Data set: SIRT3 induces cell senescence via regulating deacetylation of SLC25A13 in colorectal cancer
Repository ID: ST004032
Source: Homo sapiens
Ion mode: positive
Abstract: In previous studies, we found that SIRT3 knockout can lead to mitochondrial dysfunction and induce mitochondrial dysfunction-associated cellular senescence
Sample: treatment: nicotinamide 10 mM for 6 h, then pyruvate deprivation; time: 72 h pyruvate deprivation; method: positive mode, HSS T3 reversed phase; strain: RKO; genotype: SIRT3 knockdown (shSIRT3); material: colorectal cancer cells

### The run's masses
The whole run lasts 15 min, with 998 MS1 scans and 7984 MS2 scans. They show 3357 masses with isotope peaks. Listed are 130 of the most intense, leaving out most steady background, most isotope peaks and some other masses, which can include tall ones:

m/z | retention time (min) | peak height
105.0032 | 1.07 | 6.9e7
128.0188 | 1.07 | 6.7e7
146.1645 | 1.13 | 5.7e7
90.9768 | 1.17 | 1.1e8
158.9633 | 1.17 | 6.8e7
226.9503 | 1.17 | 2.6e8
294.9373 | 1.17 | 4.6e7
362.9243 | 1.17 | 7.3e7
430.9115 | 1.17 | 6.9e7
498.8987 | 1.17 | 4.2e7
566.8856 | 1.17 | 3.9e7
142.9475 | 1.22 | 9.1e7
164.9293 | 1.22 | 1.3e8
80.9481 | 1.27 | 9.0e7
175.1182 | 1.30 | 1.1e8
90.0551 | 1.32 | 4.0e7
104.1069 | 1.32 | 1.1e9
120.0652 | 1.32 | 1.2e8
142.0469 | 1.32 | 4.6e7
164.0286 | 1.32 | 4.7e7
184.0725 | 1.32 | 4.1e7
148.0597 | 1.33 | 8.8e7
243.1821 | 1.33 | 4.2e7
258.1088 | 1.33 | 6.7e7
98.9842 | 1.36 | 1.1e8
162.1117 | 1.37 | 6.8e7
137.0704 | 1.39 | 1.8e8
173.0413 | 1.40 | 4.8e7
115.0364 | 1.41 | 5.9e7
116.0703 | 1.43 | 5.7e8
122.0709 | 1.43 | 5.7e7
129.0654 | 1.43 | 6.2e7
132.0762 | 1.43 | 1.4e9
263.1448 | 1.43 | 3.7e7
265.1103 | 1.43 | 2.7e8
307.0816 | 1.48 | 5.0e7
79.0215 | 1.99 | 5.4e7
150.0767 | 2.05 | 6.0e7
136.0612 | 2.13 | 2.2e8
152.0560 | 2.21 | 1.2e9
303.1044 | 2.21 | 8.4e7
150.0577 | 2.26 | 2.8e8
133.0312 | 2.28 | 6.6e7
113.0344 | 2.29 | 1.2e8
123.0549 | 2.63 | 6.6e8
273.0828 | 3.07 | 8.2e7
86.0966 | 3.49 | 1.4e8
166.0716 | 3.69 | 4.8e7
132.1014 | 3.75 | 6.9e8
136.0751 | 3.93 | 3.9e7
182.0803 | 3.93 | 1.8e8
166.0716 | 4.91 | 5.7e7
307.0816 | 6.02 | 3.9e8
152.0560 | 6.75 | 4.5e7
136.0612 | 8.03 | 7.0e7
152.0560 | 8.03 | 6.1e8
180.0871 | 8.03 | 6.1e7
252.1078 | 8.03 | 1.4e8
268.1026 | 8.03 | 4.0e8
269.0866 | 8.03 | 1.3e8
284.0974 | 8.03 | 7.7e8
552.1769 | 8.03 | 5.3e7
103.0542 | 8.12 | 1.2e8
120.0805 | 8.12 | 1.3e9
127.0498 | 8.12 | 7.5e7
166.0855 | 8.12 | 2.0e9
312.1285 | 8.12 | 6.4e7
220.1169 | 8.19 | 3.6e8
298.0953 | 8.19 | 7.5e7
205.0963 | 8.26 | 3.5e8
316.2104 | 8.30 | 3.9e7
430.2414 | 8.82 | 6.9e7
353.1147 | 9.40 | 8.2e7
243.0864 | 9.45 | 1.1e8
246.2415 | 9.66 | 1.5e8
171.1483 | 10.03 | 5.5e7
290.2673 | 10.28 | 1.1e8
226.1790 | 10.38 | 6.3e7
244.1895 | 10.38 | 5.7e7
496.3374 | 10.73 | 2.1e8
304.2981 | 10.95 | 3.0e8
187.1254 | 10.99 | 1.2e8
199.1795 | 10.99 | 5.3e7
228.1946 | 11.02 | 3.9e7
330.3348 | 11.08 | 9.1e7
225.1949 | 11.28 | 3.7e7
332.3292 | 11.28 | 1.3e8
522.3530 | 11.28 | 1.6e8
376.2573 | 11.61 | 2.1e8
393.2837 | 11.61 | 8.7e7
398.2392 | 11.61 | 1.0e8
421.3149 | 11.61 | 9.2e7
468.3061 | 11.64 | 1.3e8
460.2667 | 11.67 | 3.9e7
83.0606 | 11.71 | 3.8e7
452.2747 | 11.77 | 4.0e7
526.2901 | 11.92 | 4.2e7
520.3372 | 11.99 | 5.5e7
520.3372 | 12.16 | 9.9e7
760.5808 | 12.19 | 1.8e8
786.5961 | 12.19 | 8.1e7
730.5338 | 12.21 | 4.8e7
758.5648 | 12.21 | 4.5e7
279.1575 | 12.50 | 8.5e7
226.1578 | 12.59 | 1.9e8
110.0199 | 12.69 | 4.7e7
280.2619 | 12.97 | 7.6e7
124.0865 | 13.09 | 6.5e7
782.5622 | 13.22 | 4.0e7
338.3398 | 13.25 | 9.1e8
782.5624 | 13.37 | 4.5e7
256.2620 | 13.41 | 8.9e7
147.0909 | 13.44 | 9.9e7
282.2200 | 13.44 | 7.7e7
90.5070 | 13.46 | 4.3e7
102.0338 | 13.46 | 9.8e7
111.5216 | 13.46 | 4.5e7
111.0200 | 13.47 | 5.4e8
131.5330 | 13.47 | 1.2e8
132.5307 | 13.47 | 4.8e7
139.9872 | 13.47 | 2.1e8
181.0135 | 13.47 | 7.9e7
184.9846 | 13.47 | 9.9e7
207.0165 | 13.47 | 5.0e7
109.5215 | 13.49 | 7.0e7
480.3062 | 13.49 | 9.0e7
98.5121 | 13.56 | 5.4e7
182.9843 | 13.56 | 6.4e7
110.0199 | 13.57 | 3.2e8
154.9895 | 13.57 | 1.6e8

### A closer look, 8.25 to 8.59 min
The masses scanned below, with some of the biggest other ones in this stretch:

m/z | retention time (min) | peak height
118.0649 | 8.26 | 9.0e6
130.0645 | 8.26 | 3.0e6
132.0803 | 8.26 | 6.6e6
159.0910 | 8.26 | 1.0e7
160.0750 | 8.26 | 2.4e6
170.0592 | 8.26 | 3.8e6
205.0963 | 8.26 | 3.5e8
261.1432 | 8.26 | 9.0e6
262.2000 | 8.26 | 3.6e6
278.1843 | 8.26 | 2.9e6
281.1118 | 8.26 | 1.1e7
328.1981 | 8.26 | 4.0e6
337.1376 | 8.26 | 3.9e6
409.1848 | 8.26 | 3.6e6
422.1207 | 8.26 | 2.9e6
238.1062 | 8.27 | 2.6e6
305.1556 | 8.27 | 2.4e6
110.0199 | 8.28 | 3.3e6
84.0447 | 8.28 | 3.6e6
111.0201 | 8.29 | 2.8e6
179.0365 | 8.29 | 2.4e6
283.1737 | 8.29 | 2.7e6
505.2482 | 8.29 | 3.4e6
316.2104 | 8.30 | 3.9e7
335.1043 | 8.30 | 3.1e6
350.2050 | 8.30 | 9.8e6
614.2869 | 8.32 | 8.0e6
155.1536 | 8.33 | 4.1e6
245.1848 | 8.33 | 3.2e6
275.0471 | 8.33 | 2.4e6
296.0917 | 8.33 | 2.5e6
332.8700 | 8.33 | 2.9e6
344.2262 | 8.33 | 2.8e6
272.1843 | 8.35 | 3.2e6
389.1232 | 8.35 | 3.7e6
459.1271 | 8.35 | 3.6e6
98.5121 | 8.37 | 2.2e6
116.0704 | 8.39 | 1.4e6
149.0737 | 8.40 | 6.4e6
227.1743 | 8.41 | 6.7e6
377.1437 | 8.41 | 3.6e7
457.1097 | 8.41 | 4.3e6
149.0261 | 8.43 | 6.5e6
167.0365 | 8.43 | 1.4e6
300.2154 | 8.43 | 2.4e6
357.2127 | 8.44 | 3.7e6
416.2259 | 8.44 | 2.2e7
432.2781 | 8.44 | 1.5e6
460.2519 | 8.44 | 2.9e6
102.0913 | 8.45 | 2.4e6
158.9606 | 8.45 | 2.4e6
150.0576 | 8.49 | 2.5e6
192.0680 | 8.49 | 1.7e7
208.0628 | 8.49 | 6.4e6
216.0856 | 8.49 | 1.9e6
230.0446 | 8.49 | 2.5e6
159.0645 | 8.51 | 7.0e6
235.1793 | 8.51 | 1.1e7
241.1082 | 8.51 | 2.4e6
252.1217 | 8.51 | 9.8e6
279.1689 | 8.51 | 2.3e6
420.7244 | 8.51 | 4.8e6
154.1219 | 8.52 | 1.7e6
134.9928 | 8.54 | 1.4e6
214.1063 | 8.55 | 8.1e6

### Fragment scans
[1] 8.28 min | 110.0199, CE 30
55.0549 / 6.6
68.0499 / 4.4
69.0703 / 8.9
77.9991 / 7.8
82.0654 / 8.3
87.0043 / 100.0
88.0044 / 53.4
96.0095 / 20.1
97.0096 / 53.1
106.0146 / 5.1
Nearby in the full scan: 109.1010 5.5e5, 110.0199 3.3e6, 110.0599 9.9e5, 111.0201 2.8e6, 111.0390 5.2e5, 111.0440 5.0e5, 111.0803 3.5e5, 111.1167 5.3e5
Likely inorganic or metal-containing ion. This scan alone may not settle the call. Estimated probability 0.89.

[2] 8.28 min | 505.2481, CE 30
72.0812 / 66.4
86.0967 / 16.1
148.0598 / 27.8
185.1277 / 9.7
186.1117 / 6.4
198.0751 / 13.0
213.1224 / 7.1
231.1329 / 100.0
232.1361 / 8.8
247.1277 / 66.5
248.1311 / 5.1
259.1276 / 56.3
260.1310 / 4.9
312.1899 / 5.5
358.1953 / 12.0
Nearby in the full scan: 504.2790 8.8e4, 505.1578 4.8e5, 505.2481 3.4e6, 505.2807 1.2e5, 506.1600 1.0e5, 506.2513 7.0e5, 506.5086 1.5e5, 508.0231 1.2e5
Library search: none. Ranked ion formulas (unconfirmed): C21H37N4O10+, score 0.22. Small ions: 86.0967 C5H12N+, 72.0812 C4H10N+.

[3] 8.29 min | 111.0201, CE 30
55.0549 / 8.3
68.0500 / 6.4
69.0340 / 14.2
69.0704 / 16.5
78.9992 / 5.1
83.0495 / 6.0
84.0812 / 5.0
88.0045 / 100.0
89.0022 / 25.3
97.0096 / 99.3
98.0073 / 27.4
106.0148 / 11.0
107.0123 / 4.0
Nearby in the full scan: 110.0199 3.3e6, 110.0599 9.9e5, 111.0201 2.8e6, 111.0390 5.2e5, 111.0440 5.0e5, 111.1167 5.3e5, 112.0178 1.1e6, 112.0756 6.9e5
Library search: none. No confident formula.

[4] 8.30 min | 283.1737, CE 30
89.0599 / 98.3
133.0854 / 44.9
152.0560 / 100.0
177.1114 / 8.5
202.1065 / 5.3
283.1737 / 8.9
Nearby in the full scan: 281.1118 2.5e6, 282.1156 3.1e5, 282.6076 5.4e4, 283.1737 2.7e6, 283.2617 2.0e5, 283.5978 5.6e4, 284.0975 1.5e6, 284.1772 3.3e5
Likely Hexaethylene glycol, OCCOCCOCCOCCOCCOCCO (C12H26O7, [M+H]+). Estimated probability 0.85. Class: Organooxygen compounds.
Fragment ions:
- m/z 89.0599 C4H9O2+ (*CCOCCO)
- m/z 133.0854 C6H13O3+ (*CCOCCOCCO)
- m/z 177.1114 C8H17O4+ (*CCOCCOCCOCCO)
- m/z 283.1737 C12H27O7+ (precursor)
Structure candidates for C12H26O7 [M+H]+, most likely first:
- Hexaethylene glycol, OCCOCCOCCOCCOCCOCCO, p=0.85
- none of these, p=0.15

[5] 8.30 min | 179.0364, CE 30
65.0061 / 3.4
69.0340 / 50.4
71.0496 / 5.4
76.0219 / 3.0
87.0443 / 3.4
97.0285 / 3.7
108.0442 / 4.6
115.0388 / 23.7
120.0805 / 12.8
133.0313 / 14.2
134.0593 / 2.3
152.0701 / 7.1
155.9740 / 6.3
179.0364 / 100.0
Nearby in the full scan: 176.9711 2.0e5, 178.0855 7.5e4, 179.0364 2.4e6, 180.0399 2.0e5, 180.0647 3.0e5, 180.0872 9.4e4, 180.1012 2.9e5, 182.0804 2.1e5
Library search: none. Ranked ion formulas (unconfirmed): C6H11O4S+, score 0.95. Assuming C6H11O4S+: assigned ions: 133.0313 C5H9O2S+, 115.0388 C5H7O3+, 97.0285 C5H5O2+, 87.0443 C4H7O2+, 71.0496 C4H7O+, 69.0340 C4H5O+, 65.0061 CH5OS+. Mass differences fit CH2O2 to 133.0313.

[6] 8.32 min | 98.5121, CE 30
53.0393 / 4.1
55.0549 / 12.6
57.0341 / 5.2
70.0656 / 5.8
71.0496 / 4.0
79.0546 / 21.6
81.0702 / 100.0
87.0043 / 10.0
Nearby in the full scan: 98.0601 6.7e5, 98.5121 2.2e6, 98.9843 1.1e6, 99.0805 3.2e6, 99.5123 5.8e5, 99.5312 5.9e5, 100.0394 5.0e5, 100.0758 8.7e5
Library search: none. No confident formula. The spectrum may be mixed.

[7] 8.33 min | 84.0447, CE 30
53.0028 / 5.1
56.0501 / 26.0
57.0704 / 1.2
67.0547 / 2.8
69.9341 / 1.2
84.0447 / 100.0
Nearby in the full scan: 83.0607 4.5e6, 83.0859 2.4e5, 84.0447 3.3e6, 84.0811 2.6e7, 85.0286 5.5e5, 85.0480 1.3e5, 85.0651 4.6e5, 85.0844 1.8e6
Ion formula probably C4H6NO+. Estimated probability 0.83. The spectrum may be mixed.
Fragment ions:
- m/z 53.0028 C3HO+ (loss of CH5N)
- m/z 56.0501 C3H6N+ (loss of CO)
- m/z 84.0447 C4H6NO+ (precursor)

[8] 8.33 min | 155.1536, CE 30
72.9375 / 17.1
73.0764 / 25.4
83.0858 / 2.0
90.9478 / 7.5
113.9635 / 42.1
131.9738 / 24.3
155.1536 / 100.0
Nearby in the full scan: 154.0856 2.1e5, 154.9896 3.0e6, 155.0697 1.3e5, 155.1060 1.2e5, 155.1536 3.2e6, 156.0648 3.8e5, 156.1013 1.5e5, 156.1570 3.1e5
Ion formula probably C9H19N2+. The call may need more than this one scan. The spectrum may be mixed.

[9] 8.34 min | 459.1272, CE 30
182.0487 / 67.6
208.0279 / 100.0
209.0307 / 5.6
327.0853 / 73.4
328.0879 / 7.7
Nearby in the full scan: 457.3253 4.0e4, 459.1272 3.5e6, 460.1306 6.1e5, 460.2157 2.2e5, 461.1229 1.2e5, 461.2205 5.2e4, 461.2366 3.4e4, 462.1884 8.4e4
Likely CSc1nc(NC(=O)NC(C(=O)O)C(C)O)c2ncn(C3OC(CO)C(O)C3O)c2n1 (C16H22N6O8S, [M+H]+). Estimated probability 0.74. Class: Purine nucleosides.
Structure candidates for C16H22N6O8S [M+H]+, most likely first:
- CSc1nc(NC(=O)NC(C(=O)O)C(C)O)c2ncn(C3OC(CO)C(O)C3O)c2n1, p=0.74
- none of these, p=0.26

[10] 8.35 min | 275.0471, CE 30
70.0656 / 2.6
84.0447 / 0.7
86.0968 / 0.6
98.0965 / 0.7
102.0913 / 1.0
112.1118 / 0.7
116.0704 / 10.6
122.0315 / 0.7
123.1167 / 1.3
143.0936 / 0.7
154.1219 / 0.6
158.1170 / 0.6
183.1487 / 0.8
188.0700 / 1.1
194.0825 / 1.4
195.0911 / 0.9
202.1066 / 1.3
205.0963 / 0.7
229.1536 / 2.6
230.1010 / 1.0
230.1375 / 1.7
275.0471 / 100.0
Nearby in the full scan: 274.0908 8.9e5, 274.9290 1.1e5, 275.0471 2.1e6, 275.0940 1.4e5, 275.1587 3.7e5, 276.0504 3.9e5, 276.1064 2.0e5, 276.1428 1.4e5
Ion formula C13H11N2O3S+; adduct and structure open.

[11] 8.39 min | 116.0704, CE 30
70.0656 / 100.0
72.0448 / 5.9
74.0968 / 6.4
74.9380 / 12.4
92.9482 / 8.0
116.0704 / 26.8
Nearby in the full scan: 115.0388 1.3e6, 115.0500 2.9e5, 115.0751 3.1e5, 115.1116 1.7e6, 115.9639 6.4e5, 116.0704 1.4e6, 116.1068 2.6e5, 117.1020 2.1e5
Tentatively Proline, O=C(O)C1CCCN1 (C5H9NO2, [M+H]+). Estimated probability 0.62. Class: Carboxylic acids and derivatives.
Fragment ions:
- m/z 70.0656 C4H8N+ (loss of CH2O2)
- m/z 72.0448 C3H6NO+ (loss of C2H4O)
- m/z 116.0704 C5H10NO2+ (precursor)
Structure candidates for C5H9NO2 [M+H]+, most likely first:
- Proline, O=C(O)C1CCCN1, p=0.62
- 2-(prop-1-enylamino)acetic acid, CC=CNCC(=O)O, p=0.03
- none of these, p=0.35

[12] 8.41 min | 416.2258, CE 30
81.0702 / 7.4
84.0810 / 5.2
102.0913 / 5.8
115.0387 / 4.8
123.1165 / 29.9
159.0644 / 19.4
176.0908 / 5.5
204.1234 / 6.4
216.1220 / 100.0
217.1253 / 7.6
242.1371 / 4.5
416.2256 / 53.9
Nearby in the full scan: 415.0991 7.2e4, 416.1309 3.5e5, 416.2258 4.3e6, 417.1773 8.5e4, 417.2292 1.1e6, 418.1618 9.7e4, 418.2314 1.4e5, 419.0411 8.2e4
Ion C20H34NO8+, likely [M+H]+ of C20H33NO8; structure open. Estimated probability 0.81.
Fragment ions:
- m/z 81.0702 C6H9+
- m/z 84.0810 C5H10N+
- m/z 102.0913 C5H12NO+
- m/z 115.0387 C5H7O3+
- m/z 123.1165 C9H15+
- m/z 159.0644 C7H11O4+
- m/z 176.0908 C7H14NO4+
- m/z 204.1234 C9H18NO4+
- m/z 216.1220 C10H18NO4+
- m/z 416.2256 C20H34NO8+ (precursor)
Structure candidates for C20H33NO8 [M+H]+, most likely first:
- COC(=O)CCC(=O)OCCN1C(C)(C)CC(OC(=O)CCC(=O)O)CC1(C)C (in silico), p=0.13
- none of these, p=0.87

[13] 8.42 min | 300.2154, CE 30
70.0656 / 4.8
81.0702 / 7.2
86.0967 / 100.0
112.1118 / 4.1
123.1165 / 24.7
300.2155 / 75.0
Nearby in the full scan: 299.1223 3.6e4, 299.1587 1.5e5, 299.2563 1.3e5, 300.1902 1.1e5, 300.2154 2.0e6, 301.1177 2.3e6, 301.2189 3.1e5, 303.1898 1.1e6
Ion C16H30NO4+, likely [M+H]+ of C16H29NO4; structure open. Estimated probability 0.79.
Fragment ions:
- m/z 70.0656 C4H8N+
- m/z 81.0702 C6H9+
- m/z 86.0967 C5H12N+
- m/z 112.1118 C7H14N+
- m/z 123.1165 C9H15+
- m/z 300.2155 C16H30NO4+ (precursor)
Structure candidates for C16H29NO4 [M+H]+, most likely first:
- CCN1C(C)(C)CC(OC(=O)CCC(=O)OC)CC1(C)C, p=0.31
- CCN1C(C)(C)CC(OC(=O)CCCC(=O)O)CC1(C)C (in silico), p=0.10
- none of these, p=0.59

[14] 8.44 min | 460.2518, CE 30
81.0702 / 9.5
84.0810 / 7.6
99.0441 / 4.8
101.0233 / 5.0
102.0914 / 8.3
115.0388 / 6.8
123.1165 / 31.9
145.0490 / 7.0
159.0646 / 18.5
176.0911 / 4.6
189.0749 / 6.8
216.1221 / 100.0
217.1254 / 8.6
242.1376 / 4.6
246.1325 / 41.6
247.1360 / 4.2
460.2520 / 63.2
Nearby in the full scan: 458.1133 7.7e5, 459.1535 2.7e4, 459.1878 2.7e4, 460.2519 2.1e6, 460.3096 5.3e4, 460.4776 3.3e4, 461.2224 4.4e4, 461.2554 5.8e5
Ion formula probably C22H38NO9+. Estimated probability 0.87.
Fragment ions:
- m/z 81.0702 C6H9+
- m/z 84.0810 C5H10N+
- m/z 99.0441 C5H7O2+
- m/z 101.0233 C4H5O3+
- m/z 102.0914 C5H12NO+
- m/z 115.0388 C5H7O3+
- m/z 123.1165 C9H15+
- m/z 145.0490 C6H9O4+
- m/z 159.0646 C7H11O4+
- m/z 176.0911 C7H14NO4+
- m/z 189.0749 C8H13O5+
- m/z 216.1221 C10H18NO4+
- m/z 242.1376 C12H20NO4+
- m/z 246.1325 C11H20NO5+
- m/z 460.2520 C22H38NO9+ (precursor)

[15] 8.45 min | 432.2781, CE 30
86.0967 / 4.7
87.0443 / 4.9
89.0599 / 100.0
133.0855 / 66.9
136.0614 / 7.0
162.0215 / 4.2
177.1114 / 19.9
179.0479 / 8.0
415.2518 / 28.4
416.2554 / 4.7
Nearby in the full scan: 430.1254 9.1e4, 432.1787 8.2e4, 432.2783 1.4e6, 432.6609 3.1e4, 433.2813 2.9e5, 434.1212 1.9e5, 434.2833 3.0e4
Likely Nonaethylene glycol, OCCOCCOCCOCCOCCOCCOCCOCCOCCO (C18H38O10, [M+NH4]+). Estimated probability 0.86. Class: Organooxygen compounds.
Fragment ions:
- m/z 87.0443 C4H7O2+
- m/z 89.0599 C4H9O2+ (*CCOCCO)
- m/z 133.0855 C6H13O3+ (*CCOCCOCCO)
- m/z 177.1114 C8H17O4+ (*CCOCCOCCOCCO)
- m/z 415.2518 C18H39O10+ (loss of NH3)
Structure candidates for C18H38O10 [M+NH4]+, most likely first:
- Nonaethylene glycol, OCCOCCOCCOCCOCCOCCOCCOCCOCCO, p=0.86
- none of these, p=0.14

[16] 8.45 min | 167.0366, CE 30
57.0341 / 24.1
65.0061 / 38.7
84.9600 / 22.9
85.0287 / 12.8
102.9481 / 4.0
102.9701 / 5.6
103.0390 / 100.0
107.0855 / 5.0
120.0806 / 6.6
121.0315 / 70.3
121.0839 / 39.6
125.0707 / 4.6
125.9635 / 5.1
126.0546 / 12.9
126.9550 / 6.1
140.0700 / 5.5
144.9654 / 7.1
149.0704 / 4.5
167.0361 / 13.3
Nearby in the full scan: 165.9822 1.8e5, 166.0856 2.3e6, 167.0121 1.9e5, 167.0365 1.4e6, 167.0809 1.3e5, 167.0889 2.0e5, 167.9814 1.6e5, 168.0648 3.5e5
Ion C5H11O4S+, likely [M+H]+ of C5H10O4S; structure open. Estimated probability 0.78.
Fragment ions:
- m/z 57.0341 C3H5O+
- m/z 65.0061 CH5OS+
- m/z 85.0287 C4H5O2+
- m/z 103.0390 C4H7O3+ (loss of CH4OS)
- m/z 121.0315 C4H9O2S+ (loss of CH2O2)
- m/z 167.0361 C5H11O4S+ (precursor)
Structure candidates for C5H10O4S [M+H]+, most likely first:
- 2-hydroxy-4-methylsulfinylbutanoic acid, CS(=O)CCC(O)C(=O)O, p=0.26
- none of these, p=0.74

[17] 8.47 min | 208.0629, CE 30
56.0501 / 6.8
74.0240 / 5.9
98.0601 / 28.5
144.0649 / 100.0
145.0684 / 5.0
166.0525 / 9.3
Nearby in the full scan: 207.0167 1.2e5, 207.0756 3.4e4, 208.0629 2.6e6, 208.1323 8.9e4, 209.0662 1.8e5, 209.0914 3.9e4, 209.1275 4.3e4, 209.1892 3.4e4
Tentatively N-Acetylmethionine sulfoxide, CC(=O)NC(CCS(C)=O)C(=O)O (C7H13NO4S, [M+H]+). Estimated probability 0.66. Class: Carboxylic acids and derivatives.
Fragment ions:
- m/z 56.0501 C3H6N+
- m/z 74.0240 C2H4NO2+
- m/z 98.0601 C5H8NO+
- m/z 144.0649 C6H10NO3+ (loss of CH4OS)
- m/z 166.0525 C5H12NO3S+ (loss of C2H2O)
Structure candidates for C7H13NO4S [M+H]+, most likely first:
- N-Acetylmethionine sulfoxide, CC(=O)NC(CCS(C)=O)C(=O)O, p=0.66
- none of these, p=0.34

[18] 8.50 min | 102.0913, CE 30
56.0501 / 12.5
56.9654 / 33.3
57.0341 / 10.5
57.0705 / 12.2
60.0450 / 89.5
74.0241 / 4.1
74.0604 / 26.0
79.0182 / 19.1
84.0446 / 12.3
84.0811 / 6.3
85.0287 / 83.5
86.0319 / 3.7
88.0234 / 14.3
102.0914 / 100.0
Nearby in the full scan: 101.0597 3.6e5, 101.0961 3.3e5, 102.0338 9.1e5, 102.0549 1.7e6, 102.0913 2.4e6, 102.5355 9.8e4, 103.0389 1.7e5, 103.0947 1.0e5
Ion formula C5H12NO+; adduct and structure open. The spectrum may be mixed.

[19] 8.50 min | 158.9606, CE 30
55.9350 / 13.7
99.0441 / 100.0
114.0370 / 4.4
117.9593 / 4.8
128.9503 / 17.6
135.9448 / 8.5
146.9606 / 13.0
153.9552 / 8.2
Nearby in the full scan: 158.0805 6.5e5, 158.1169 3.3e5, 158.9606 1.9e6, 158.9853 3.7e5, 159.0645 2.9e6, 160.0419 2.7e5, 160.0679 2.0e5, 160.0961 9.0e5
Likely inorganic or metal-containing ion. Estimated probability 0.80. The spectrum may be mixed.

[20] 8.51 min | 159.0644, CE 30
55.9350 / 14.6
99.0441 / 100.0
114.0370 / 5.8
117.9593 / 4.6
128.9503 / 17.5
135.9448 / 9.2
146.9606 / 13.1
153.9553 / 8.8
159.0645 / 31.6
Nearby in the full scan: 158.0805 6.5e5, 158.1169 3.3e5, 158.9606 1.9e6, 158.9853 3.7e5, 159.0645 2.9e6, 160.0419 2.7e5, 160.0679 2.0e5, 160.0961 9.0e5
Ion formula probably C7H11O4+. Estimated probability 0.53.
Fragment ions:
- m/z 99.0441 C5H7O2+ (loss of C2H4O2)
- m/z 159.0645 C7H11O4+ (precursor)

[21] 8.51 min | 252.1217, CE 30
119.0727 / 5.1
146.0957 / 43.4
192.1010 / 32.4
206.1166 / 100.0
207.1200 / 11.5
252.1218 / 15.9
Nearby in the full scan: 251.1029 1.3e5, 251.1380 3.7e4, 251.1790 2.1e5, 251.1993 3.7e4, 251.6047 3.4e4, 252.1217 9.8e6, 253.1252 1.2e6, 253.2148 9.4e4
Ion C13H18NO4+, likely [M+H]+ of C13H17NO4; structure open. Estimated probability 0.99. Class: Carboxylic acids and derivatives.
Fragment ions:
- m/z 146.0957 C10H12N+
- m/z 192.1010 C11H14NO2+ (loss of C2H4O2)
- m/z 206.1166 C12H16NO2+ (loss of CH2O2)
- m/z 252.1218 C13H18NO4+ (precursor)
Structure candidates for C13H17NO4 [M+H]+, most likely first:
- COC(=O)C(C)NC(Cc1ccccc1)C(=O)O (in silico), p=0.10
- 1-methyl hydrogen 3-phenyl-2(s),2'(s)-iminodipropionate, COC(=O)C(Cc1ccccc1)NC(C)C(=O)O, p=0.08
- CC(CC(=O)O)NC(Cc1ccccc1)C(=O)O (in silico), p=0.04
- none of these, p=0.78

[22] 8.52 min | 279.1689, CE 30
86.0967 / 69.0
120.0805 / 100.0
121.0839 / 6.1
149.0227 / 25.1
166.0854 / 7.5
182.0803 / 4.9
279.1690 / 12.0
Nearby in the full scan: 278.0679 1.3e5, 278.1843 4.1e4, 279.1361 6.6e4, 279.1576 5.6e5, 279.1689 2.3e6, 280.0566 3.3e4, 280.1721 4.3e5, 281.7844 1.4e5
Ion C15H23N2O3+, likely [M+H]+ of C15H22N2O3; structure open. Estimated probability 0.95. Class: Carboxylic acids and derivatives.
Fragment ions:
- m/z 86.0967 C5H12N+
- m/z 120.0805 C8H10N+
- m/z 149.0227 C8H5O3+
- m/z 166.0854 C9H12NO2+
- m/z 182.0803 C9H12NO3+ (loss of C6H11N)
- m/z 279.1690 C15H23N2O3+ (precursor)
Structure candidates for C15H22N2O3 [M+H]+, most likely first:
- H-Leu-Phe-OH, CC(C)CC(N)C(=O)NC(Cc1ccccc1)C(=O)O, p=0.12
- H-Phe-Leu-OH, CC(C)CC(NC(=O)C(N)Cc1ccccc1)C(=O)O, p=0.06
- H-Ile-Phe, CCC(C)C(N)C(=O)NC(Cc1ccccc1)C(=O)O, p=0.05
- Phenylalanylisoleucine, CCC(C)C(NC(=O)C(N)Cc1ccccc1)C(=O)O, p=0.03
- none of these, p=0.74

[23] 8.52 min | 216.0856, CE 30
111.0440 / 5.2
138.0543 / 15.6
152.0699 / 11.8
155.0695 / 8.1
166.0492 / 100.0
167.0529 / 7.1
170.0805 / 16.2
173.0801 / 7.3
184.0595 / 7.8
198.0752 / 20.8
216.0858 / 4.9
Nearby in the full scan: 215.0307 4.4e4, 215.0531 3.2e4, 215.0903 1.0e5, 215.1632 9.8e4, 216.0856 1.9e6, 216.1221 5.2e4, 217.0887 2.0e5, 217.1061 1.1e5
Ion C9H14NO5+, likely [M+H]+ of C9H13NO5; structure open. Estimated probability 0.96.
Fragment ions:
- m/z 111.0440 C6H7O2+
- m/z 138.0543 C7H8NO2+ (loss of C2H6O3)
- m/z 152.0699 C8H10NO2+ (loss of CH2O2 + H2O)
- m/z 155.0695 C8H11O3+ (loss of CH3NO2)
- m/z 166.0492 C8H8NO3+
- m/z 170.0805 C8H12NO3+ (loss of CH2O2)
- m/z 173.0801 C8H13O4+ (loss of HNCO)
- m/z 184.0595 C8H10NO4+ (loss of CH4O)
- m/z 198.0752 C9H12NO4+ (loss of H2O)
- m/z 216.0858 C9H14NO5+ (precursor)
Structure candidates for C9H13NO5 [M+H]+, most likely first:
- CCC12OC1(C(=O)OC)C(=O)NC2(C)O, p=0.07
- COC1=C(NC=O)CC(O)(CO)CC1=O (in silico), p=0.04
- COC1CC2C(=O)NC(C(=O)O)C2(C)O1, p=0.03
- COC1(C)NC(=O)C(CO)=C(CO)C1=O, p=0.03
- none of these, p=0.83

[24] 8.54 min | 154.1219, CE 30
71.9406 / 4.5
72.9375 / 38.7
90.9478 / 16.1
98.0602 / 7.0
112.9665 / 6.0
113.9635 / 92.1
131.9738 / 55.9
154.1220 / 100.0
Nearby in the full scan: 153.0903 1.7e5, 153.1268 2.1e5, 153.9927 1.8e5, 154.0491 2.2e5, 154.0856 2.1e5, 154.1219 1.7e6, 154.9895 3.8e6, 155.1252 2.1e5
Ion formula C9H16NO+; adduct and structure open. Much of the strong signal is not assigned to this ion.

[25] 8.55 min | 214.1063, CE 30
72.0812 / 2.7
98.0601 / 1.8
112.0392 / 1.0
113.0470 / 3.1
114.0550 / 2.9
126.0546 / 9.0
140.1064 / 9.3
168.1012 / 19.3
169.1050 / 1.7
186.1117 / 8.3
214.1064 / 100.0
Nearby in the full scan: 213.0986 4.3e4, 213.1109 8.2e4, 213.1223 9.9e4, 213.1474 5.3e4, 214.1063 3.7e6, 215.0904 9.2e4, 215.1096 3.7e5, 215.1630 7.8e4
Ion C10H16NO4+, likely [M+H]+ of C10H15NO4; structure open. Estimated probability 0.89. Class: Carboxylic acids and derivatives.
Fragment ions:
- m/z 72.0812 C4H10N+
- m/z 98.0601 C5H8NO+
- m/z 112.0392 C5H6NO2+
- m/z 114.0550 C5H8NO2+
- m/z 126.0546 C6H8NO2+ (loss of C4H8O2)
- m/z 140.1064 C8H14NO+ (loss of C2H2O3)
- m/z 168.1012 C9H14NO2+ (loss of CH2O2)
- m/z 186.1117 C9H16NO3+ (loss of CO)
- m/z 214.1064 C10H16NO4+ (precursor)
Structure candidates for C10H15NO4 [M+H]+, most likely first:
- Cc1cc(O)n(C(C(=O)O)C(C)C)c1O (in silico), p=0.05
- 2-(2,3-dihydrofuran-4-carbonylamino)-3-methylbutanoic acid, CC(C)C(NC(=O)C1=COCC1)C(=O)O, p=0.05
- none of these, p=0.90

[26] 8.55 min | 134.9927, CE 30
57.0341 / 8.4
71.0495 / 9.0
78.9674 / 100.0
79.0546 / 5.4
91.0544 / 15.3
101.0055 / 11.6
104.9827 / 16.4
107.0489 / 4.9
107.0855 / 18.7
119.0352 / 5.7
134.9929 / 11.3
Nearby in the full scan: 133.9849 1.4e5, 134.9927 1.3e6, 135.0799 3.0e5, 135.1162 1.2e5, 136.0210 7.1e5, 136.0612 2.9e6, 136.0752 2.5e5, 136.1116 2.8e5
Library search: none. Ranked ion formulas (unconfirmed): C4H7OS2+, score 0.62. Assuming C4H7OS2+: fragment formulas: 104.9827 C3H5S2+, 101.0055 C4H5OS+, 78.9674 CH3S2+, 71.0495 C4H7O+, 57.0341 C3H5O+. Mass differences fit CH2O to 104.9827, H2S to 101.0055.

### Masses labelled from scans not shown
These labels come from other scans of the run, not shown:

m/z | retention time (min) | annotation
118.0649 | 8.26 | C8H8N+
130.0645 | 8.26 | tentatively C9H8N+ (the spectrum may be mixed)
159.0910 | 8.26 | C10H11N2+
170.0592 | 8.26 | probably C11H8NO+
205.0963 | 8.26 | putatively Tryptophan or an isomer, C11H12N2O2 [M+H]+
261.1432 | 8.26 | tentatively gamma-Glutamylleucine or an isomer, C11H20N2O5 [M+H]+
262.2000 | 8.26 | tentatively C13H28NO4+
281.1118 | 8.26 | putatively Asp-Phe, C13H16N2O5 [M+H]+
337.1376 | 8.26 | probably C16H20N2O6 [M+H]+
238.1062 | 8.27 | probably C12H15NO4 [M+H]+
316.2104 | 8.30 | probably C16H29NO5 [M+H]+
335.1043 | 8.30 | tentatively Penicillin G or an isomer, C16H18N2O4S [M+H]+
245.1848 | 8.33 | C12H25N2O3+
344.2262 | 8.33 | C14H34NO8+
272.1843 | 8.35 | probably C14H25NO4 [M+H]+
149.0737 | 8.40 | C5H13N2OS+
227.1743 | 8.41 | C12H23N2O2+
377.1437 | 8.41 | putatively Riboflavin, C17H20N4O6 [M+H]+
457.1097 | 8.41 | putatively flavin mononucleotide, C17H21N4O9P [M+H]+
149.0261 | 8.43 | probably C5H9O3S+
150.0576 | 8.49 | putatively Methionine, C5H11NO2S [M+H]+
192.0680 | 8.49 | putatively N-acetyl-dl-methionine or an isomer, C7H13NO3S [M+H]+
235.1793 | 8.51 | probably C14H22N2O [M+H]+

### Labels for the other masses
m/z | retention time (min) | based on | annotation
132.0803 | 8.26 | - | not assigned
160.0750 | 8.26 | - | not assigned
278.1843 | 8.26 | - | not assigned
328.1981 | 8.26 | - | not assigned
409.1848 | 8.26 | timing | probably [2M+H]+ of the molecule that gives 205.0963 (putatively Tryptophan or an isomer)
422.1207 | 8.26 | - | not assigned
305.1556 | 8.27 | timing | probably [M+Na]+ of the molecule that gives 283.1737 (likely Hexaethylene glycol), usually a lab contaminant
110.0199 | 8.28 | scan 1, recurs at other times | probably an inorganic or metal-containing ion (perhaps background, or a peak's tail)
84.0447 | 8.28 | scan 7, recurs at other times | tentatively C4H6NO+ (the spectrum may be mixed) (perhaps background, or a peak's tail)
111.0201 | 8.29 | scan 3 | not assigned
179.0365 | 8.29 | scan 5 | not assigned
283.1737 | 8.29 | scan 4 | likely Hexaethylene glycol, C12H26O7 [M+H]+, usually a lab contaminant
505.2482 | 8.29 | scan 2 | not assigned
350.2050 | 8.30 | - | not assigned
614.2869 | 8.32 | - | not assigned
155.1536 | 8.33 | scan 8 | tentatively C9H19N2+ (the spectrum may be mixed)
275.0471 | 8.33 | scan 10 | probably C13H11N2O3S+
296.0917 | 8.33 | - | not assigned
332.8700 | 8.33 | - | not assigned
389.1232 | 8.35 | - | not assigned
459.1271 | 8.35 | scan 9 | likely CSc1nc(NC(=O)NC(C(=O)O)C(C)O)c2ncn(C3OC(CO)C(O)C3O)c2n1, C16H22N6O8S [M+H]+
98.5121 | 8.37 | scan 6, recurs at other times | not assigned (perhaps background, or a peak's tail)
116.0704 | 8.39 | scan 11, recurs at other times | tentatively Proline, C5H9NO2 [M+H]+ (perhaps background, or a peak's tail)
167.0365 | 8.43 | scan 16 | probably C5H10O4S [M+H]+
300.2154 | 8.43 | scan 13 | probably C16H29NO4 [M+H]+
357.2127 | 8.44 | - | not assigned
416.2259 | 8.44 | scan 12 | probably C20H33NO8 [M+H]+
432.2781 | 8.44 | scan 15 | likely Nonaethylene glycol, C18H38O10 [M+NH4]+, usually a lab contaminant
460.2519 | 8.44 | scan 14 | tentatively C22H38NO9+
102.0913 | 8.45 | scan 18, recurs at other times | probably C5H12NO+ (the spectrum may be mixed) (perhaps background, or a peak's tail)
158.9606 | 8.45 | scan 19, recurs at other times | probably an inorganic or metal-containing ion (perhaps background, or a peak's tail)
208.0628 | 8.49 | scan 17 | tentatively N-Acetylmethionine sulfoxide, C7H13NO4S [M+H]+
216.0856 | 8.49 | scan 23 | probably C9H13NO5 [M+H]+
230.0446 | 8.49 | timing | probably [M+Na]+ of the molecule that gives 208.0628 (tentatively N-Acetylmethionine sulfoxide)
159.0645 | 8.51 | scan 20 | tentatively C7H11O4+
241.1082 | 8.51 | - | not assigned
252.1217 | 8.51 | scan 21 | probably C13H17NO4 [M+H]+
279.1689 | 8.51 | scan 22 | probably C15H22N2O3 [M+H]+
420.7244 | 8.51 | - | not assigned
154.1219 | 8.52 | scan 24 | probably C9H16NO+ (the spectrum may be mixed)
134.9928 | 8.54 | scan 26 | not assigned
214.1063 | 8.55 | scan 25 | probably C10H15NO4 [M+H]+

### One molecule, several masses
- At 8.26 min, 2 masses probably come from one molecule, putatively Tryptophan or an isomer (C11H12N2O2): 205.0963 [M+H]+ and 409.1848 [2M+H]+.
- At 8.29 min, 2 masses probably come from one molecule, likely Hexaethylene glycol (C12H26O7), usually a lab contaminant: 283.1737 [M+H]+ and 305.1556 [M+Na]+.
- At 8.49 min, 2 masses probably come from one molecule, tentatively N-Acetylmethionine sulfoxide (C7H13NO4S): 208.0628 [M+H]+ and 230.0446 [M+Na]+.